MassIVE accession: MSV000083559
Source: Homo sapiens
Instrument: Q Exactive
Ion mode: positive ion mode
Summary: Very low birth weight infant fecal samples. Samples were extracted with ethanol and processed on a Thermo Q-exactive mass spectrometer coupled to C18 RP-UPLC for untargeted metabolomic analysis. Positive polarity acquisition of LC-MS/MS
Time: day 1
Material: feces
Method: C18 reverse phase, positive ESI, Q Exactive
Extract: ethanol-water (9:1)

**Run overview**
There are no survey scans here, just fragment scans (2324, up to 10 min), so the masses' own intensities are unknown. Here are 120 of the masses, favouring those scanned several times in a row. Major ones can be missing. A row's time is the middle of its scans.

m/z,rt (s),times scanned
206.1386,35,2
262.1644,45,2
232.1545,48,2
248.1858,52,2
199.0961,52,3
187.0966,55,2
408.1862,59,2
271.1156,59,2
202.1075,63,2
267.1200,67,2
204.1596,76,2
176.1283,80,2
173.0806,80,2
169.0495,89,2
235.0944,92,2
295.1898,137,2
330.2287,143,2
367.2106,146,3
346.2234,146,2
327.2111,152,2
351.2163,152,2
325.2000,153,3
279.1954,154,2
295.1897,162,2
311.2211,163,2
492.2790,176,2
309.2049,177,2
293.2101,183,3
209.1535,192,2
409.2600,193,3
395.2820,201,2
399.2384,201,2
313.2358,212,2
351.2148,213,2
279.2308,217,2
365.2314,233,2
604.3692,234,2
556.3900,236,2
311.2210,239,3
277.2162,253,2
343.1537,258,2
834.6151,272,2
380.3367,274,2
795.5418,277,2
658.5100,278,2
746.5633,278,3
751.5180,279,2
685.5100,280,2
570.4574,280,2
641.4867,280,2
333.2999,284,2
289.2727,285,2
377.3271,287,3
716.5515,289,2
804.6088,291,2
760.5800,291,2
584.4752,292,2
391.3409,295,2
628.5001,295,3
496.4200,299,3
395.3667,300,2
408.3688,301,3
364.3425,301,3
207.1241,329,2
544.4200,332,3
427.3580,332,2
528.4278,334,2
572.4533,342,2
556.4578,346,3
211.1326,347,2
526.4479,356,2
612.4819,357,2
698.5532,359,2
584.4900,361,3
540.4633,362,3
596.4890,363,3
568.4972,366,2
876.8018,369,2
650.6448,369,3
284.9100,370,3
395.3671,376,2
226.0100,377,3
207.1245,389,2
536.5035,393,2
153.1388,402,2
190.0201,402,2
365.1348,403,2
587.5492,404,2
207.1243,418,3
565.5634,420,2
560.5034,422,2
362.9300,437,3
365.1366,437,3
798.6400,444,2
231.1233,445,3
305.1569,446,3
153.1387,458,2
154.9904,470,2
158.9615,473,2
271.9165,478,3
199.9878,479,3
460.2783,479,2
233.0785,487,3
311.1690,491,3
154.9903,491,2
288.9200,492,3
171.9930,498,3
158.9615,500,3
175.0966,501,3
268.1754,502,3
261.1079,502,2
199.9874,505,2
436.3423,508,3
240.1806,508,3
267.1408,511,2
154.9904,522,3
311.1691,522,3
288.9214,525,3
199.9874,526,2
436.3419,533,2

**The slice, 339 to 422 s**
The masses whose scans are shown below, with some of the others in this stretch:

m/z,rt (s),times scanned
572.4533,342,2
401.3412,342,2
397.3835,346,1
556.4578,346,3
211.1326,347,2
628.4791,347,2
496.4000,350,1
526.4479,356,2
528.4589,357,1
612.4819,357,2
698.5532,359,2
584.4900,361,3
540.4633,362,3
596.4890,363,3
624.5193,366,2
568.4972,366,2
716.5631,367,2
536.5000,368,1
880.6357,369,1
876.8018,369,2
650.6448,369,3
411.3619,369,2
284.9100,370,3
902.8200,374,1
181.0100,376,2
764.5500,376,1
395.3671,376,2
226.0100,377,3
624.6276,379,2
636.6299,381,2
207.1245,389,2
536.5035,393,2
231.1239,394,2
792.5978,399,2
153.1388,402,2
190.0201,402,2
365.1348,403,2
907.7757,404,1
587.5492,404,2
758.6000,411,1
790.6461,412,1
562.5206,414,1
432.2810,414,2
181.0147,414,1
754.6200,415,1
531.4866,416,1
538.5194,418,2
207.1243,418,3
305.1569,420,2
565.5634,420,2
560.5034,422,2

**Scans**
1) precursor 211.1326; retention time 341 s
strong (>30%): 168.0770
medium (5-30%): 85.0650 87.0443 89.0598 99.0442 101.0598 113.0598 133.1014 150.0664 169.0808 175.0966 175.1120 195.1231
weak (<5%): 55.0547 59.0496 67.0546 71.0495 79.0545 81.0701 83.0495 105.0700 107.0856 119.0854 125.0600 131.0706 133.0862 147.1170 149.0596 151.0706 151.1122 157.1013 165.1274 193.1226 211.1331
C12H19O3+; most likely C12H18O3 as [M+H]+. No structure assigned.

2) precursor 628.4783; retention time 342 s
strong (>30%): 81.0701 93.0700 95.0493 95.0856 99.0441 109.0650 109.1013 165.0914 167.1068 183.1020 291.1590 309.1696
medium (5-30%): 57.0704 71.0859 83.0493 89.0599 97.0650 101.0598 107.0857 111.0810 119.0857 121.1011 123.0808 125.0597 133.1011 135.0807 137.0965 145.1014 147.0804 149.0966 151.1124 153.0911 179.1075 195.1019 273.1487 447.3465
Tentative composition C35H66NO8+.
Assigned peaks: 309.1696 C17H25O5+; 291.1590 C17H23O4+; 273.1487 C17H21O3+; 195.1019 C11H15O3+; 183.1020 C10H15O3+; 179.1075 C11H15O2+; 167.1068 C10H15O2+; 165.0914 C10H13O2+; 153.0911 C9H13O2+; 151.1124 C10H15O+; 149.0966 C10H13O+; 147.0804 C10H11O+; 145.1014 C11H13+; 137.0965 C9H13O+; 135.0807 C9H11O+; 133.1011 C10H13+; 125.0597 C7H9O2+; 123.0808 C8H11O+; 119.0857 C9H11+; 111.0810 C7H11O+; 109.1013 C8H13+; 109.0650 C7H9O+; 107.0857 C8H11+; 101.0598 C5H9O2+; 99.0441 C5H7O2+; 97.0650 C6H9O+; 95.0856 C7H11+; 95.0493 C6H7O+; 93.0700 C7H9+; 83.0493 C5H7O+; 81.0701 C6H9+; 71.0859 C5H11+; 57.0704 C4H9+

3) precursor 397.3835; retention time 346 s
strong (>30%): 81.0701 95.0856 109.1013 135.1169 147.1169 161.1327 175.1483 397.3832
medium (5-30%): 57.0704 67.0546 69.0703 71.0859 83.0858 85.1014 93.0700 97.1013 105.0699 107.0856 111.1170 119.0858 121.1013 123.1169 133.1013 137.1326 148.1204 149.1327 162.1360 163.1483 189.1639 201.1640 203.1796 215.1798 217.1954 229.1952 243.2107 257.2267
Ion formula C29H49+; adduct and structure open. Class: Steroids and steroid derivatives.
Possible structures for C29H52O2 [M+H-2H2O]+ (probability): CCC(CCC(C)C1CCC2C3CCC4CC(O)CCC4(C)C3CC(O)C12C)C(C)C 0.06; Stigmastane-3,6-diol, CCC(CCC(C)C1CCC2C3CC(O)C4CC(O)CCC4(C)C3CCC12C)C(C)C 0.05; something else 0.89
Assigned peaks: 397.3832 C29H49+ (precursor); 257.2267 C19H29+; 243.2107 C18H27+; 229.1952 C17H25+; 217.1954 C16H25+; 215.1798 C16H23+; 203.1796 C15H23+; 201.1640 C15H21+; 189.1639 C14H21+; 175.1483 C13H19+; 163.1483 C12H19+; 161.1327 C12H17+; 149.1327 C11H17+; 147.1169 C11H15+; 137.1326 C10H17+; 135.1169 C10H15+; 133.1013 C10H13+; 123.1169 C9H15+; 119.0858 C9H11+; 111.1170 C8H15+; 109.1013 C8H13+; 107.0856 C8H11+; 105.0699 C8H9+; 97.1013 C7H13+; 95.0856 C7H11+; 93.0700 C7H9+; 85.1014 C6H13+; 83.0858 C6H11+; 81.0701 C6H9+; 71.0859 C5H11+; 69.0703 C5H9+; 67.0546 C5H7+; 57.0704 C4H9+

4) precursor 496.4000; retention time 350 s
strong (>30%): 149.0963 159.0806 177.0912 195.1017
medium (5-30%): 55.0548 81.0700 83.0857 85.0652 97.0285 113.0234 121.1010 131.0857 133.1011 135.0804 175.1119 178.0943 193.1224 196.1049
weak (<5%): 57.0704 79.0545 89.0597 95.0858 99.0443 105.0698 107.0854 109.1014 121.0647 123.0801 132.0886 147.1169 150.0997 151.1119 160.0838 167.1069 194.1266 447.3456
C29H54NO5+; most likely C29H50O5 as [M+NH4]+. No structure assigned.
Assigned peaks: 195.1017 C11H15O3+; 193.1224 C12H17O2+; 177.0912 C11H13O2+; 175.1119 C12H15O+; 159.0806 C11H11O+; 149.0963 C10H13O+; 147.1169 C11H15+; 135.0804 C9H11O+; 133.1011 C10H13+; 131.0857 C10H11+; 113.0234 C5H5O3+; 107.0854 C8H11+; 105.0698 C8H9+; 99.0443 C5H7O2+; 97.0285 C5H5O2+; 85.0652 C5H9O+; 83.0857 C6H11+; 81.0700 C6H9+; 55.0548 C4H7+

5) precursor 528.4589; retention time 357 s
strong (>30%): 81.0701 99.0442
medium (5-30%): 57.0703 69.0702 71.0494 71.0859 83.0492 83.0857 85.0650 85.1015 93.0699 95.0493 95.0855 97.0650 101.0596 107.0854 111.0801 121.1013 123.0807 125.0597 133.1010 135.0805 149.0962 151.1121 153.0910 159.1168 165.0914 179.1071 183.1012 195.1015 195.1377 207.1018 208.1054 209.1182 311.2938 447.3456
Low-mass fragments fit 159.1168 C12H15+, 151.1121 C10H15O+, 133.1010 C10H13+, 123.0807 C8H11O+, 107.0854 C8H11+, 95.0855 C7H11+, 93.0699 C7H9+, 85.1015 C6H13+, 83.0857 C6H11+, 81.0701 C6H9+, 71.0859 C5H11+, 71.0494 C4H7O+, 69.0702 C5H9+, 57.0703 C4H9+. Ranked ion formulas (unconfirmed): C31H62NO5+ 0.44. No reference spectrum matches.

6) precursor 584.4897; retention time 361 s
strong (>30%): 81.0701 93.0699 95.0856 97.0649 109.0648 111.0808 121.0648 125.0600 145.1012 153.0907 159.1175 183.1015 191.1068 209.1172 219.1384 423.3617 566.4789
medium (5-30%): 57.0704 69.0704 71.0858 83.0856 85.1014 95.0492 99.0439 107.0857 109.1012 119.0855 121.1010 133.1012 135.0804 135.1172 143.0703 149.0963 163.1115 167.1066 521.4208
Ion C34H66NO6+; neutral C34H65NO6, RDBE 3; structure open.
Assigned peaks: 566.4789 C34H64NO5+ (H2O lost); 521.4208 C32H57O5+; 219.1384 C14H19O2+; 209.1172 C12H17O3+; 191.1068 C12H15O2+; 183.1015 C10H15O3+; 167.1066 C10H15O2+; 163.1115 C11H15O+; 159.1175 C12H15+; 153.0907 C9H13O2+; 149.0963 C10H13O+; 145.1012 C11H13+; 143.0703 C7H11O3+; 135.1172 C10H15+; 135.0804 C9H11O+; 133.1012 C10H13+; 125.0600 C7H9O2+; 121.0648 C8H9O+; 119.0855 C9H11+; 111.0808 C7H11O+; 109.1012 C8H13+; 109.0648 C7H9O+; 107.0857 C8H11+; 99.0439 C5H7O2+; 97.0649 C6H9O+; 95.0856 C7H11+; 95.0492 C6H7O+; 93.0699 C7H9+; 85.1014 C6H13+; 83.0856 C6H11+; 81.0701 C6H9+; 71.0858 C5H11+; 69.0704 C5H9+; 57.0704 C4H9+

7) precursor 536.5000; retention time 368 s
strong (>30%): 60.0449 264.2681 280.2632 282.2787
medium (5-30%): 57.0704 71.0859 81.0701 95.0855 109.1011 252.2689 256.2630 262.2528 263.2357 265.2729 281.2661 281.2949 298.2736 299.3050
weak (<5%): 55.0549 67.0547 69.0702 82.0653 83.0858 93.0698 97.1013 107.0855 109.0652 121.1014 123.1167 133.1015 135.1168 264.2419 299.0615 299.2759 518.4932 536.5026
Ion formula C34H66NO3+; adduct and structure open.
Assigned peaks: 536.5026 C34H66NO3+ (precursor); 298.2736 C18H36NO2+; 282.2787 C18H36NO+; 280.2632 C18H34NO+; 264.2681 C18H34N+; 263.2357 C18H31O+; 262.2528 C18H32N+; 256.2630 C16H34NO+; 252.2689 C17H34N+; 109.1011 C8H13+; 95.0855 C7H11+; 81.0701 C6H9+; 71.0859 C5H11+; 67.0547 C5H7+; 60.0449 C2H6NO+; 57.0704 C4H9+

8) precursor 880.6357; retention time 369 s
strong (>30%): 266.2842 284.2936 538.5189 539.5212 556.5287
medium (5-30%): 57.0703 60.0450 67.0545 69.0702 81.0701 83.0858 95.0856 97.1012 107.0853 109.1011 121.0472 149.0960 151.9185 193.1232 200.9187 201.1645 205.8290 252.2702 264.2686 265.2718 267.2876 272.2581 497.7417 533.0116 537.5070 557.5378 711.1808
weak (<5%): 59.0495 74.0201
Precursor loses C12H20O10 to 556.5287. Low-mass fragments fit 109.1011 C8H13+, 107.0853 C8H11+, 97.1012 C7H13+, 95.0856 C7H11+, 83.0858 C6H11+, 81.0701 C6H9+, 69.0702 C5H9+, 67.0545 C5H7+, 60.0450 C2H6NO+, 57.0703 C4H9+. No confident formula. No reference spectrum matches.

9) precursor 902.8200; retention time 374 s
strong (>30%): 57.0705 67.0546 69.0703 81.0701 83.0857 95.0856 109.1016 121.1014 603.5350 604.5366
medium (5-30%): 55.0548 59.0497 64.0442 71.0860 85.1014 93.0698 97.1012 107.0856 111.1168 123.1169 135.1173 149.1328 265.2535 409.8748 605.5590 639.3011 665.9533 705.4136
[M+NH4]+ of TG 54:3, C57H104O6 (rule-based lipid annotation).
Assigned peaks: 603.5350 C39H71O4+; 265.2535 C18H33O+; 149.1328 C11H17+; 135.1173 C10H15+; 123.1169 C9H15+; 111.1168 C8H15+; 109.1016 C8H13+; 107.0856 C8H11+; 97.1012 C7H13+; 95.0856 C7H11+; 93.0698 C7H9+; 85.1014 C6H13+; 83.0857 C6H11+; 81.0701 C6H9+; 71.0860 C5H11+; 69.0703 C5H9+; 67.0546 C5H7+; 59.0497 C3H7O+; 57.0705 C4H9+; 55.0548 C4H7+

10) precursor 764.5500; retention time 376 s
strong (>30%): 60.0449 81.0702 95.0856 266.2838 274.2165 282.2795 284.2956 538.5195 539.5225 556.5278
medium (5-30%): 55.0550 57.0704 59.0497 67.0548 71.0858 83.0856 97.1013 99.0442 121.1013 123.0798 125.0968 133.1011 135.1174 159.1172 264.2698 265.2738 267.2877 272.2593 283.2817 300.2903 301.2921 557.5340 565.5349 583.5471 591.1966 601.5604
Low-mass fragments fit 159.1172 C12H15+, 135.1174 C10H15+, 133.1011 C10H13+, 125.0968 C8H13O+, 97.1013 C7H13+, 95.0856 C7H11+, 83.0856 C6H11+, 81.0702 C6H9+, 71.0858 C5H11+, 67.0548 C5H7+, 60.0449 C2H6NO+, 59.0497 C3H7O+, 57.0704 C4H9+, 55.0550 C4H7+. No confident formula. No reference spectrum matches.

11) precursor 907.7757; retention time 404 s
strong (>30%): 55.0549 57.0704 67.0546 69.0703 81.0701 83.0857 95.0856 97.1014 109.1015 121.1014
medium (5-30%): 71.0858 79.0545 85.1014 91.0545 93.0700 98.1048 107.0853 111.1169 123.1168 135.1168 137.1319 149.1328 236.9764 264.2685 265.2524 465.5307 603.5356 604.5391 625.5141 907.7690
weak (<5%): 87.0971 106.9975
Tentative composition C57H104NaO6+.
Assigned peaks: 907.7690 C57H104NaO6+ (precursor); 625.5141 C39H70NaO4+; 265.2524 C18H33O+; 149.1328 C11H17+; 137.1319 C10H17+; 135.1168 C10H15+; 123.1168 C9H15+; 111.1169 C8H15+; 109.1015 C8H13+; 107.0853 C8H11+; 106.9975 C2H3O5+; 97.1014 C7H13+; 95.0856 C7H11+; 93.0700 C7H9+; 91.0545 C7H7+; 85.1014 C6H13+; 83.0857 C6H11+; 81.0701 C6H9+; 79.0545 C6H7+; 71.0858 C5H11+; 69.0703 C5H9+; 67.0546 C5H7+; 57.0704 C4H9+; 55.0549 C4H7+

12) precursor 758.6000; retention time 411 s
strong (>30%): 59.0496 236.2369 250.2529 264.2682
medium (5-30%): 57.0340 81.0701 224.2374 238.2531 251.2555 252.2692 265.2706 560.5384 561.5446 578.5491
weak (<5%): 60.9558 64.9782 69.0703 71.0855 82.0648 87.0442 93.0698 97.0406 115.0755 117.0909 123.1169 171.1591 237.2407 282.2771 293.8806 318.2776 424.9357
C40H80N5O8+; most likely C40H76N4O8 as [M+NH4]+. No structure assigned.
Possible structures for C40H76N4O8 [M+NH4]+ (probability): CCCCCCCCCCCCCC=CC(O)C(COC1OC(CO)C(O)C(O)C1O)NC(=O)CCCCCCCCCCCCCCCN=[N+]=[N-] 0.38; something else 0.62
Assigned peaks: 578.5491 C37H72NO3+; 264.2682 C18H34N+; 252.2692 C17H34N+; 250.2529 C17H32N+; 238.2531 C16H32N+; 236.2369 C16H30N+; 224.2374 C15H30N+; 117.0909 C6H13O2+; 115.0755 C6H11O2+; 87.0442 C4H7O2+; 81.0701 C6H9+; 69.0703 C5H9+; 59.0496 C3H7O+; 57.0340 C3H5O+

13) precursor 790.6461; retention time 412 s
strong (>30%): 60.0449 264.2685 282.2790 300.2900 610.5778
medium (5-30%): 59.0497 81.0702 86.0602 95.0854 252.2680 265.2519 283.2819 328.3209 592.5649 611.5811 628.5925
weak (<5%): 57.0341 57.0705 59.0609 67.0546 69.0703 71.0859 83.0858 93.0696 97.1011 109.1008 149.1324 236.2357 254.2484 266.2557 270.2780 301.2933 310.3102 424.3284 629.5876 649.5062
Precursor loses C6H10O5 to 628.5925. Low-mass fragments fit 95.0854 C7H11+, 86.0602 C4H8NO+, 81.0702 C6H9+, 60.0449 C2H6NO+, 59.0497 C3H7O+. No confident formula. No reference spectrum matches.

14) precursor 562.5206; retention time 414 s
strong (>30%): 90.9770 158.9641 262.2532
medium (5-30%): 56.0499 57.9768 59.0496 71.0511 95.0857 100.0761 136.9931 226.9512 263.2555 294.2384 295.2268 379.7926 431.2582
Tentatively the lipid Cer 36:3;O2 (C36H67NO3, [M+H]+).

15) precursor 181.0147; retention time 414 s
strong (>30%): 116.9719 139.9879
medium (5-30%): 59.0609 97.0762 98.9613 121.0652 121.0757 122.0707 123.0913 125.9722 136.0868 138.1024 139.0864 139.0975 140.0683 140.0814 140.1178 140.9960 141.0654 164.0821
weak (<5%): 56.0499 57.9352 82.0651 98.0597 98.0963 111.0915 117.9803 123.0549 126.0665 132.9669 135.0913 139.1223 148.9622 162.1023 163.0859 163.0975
Reads as nickel adduct ion (NiC6H9N3+).

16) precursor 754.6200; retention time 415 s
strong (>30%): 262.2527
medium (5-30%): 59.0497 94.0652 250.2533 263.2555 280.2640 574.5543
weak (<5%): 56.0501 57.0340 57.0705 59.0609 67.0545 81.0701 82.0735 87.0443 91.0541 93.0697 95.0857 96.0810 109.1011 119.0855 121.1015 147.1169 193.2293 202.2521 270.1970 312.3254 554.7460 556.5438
Tentatively the lipid HexCer 38:2;O2 (C44H83NO8, [M+H]+).
Assigned peaks: 574.5543 C38H72NO2+; 280.2640 C18H34NO+; 262.2527 C18H32N+; 250.2533 C17H32N+; 94.0652 C6H8N+; 59.0497 C3H7O+

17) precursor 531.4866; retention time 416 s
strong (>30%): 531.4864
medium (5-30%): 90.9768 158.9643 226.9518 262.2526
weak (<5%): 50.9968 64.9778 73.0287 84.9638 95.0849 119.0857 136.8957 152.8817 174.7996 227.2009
Ion formula C32H64N2NaO2+; adduct and structure open. Another ion of the same compound would help confirm this.

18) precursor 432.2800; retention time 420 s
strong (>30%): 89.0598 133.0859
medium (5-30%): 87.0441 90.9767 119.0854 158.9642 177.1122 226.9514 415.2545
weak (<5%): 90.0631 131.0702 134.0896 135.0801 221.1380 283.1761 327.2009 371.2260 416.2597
[M+NH4]+ of C18H38O10, probably Nonaethylene glycol, OCCOCCOCCOCCOCCOCCOCCOCCOCCO. Class: Organooxygen compounds.
Possible structures for C18H38O10 [M+NH4]+ (probability): Nonaethylene glycol, OCCOCCOCCOCCOCCOCCOCCOCCOCCO 0.85; something else 0.15
Assigned peaks: 415.2545 C18H39O10+ (NH3 lost); 177.1122 C8H17O4+ from *CCOCCOCCOCCO; 135.0801 C9H11O+; 133.0859 C6H13O3+ from *CCOCCOCCO; 119.0854 C9H11+; 89.0598 C4H9O2+ from *CCOCCO; 87.0441 C4H7O2+

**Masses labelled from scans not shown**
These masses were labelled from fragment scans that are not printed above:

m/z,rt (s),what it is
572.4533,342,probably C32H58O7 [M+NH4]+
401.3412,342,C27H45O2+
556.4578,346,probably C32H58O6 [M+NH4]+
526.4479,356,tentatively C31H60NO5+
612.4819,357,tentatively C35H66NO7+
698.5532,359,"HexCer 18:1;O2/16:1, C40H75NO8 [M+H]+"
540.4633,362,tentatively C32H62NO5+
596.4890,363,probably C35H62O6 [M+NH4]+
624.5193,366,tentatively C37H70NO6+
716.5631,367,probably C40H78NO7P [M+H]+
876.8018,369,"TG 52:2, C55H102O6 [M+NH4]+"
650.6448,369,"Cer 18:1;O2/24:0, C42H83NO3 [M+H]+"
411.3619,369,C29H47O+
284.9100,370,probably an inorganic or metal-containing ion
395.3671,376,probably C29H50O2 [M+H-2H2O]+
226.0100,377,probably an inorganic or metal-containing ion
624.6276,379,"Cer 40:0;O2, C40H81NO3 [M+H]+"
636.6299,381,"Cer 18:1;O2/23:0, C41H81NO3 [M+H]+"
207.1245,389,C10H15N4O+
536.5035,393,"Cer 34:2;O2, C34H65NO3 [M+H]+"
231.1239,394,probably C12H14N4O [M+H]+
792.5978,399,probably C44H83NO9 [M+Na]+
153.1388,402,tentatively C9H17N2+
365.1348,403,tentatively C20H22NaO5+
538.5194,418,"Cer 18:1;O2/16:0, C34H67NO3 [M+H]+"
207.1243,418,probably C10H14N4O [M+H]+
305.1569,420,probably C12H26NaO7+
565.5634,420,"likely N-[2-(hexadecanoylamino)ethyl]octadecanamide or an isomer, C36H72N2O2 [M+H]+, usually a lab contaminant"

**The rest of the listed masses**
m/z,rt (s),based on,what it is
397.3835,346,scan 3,C29H49+
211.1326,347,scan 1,probably C12H18O3 [M+H]+
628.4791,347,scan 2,tentatively C35H66NO8+
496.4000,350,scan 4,probably C29H50O5 [M+NH4]+
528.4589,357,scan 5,unknown
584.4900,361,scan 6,C34H66NO6+
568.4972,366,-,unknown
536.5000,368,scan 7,C34H66NO3+
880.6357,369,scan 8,unknown
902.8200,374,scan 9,"TG 54:3, C57H104O6 [M+NH4]+"
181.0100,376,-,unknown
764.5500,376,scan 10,unknown
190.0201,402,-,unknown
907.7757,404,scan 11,tentatively C57H104NaO6+
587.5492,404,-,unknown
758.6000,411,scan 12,probably C40H76N4O8 [M+NH4]+
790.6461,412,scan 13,unknown
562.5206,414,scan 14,"tentatively Cer 36:3;O2, C36H67NO3 [M+H]+"
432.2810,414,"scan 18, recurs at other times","likely Nonaethylene glycol, C18H38O10 [M+NH4]+, usually a lab contaminant (perhaps background, or a peak's tail)"
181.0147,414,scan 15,probably a nickel adduct ion
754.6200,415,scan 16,"tentatively HexCer 38:2;O2, C44H83NO8 [M+H]+"
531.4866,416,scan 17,probably C32H64N2NaO2+
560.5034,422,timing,probably [M+Na]+ of the molecule that gives 538.5194 (Cer 18:1;O2/16:0)

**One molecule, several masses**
- At 418 s, 2 masses probably come from one molecule, Cer 18:1;O2/16:0 (C34H67NO3): 538.5194 [M+H]+ and 560.5034 [M+Na]+.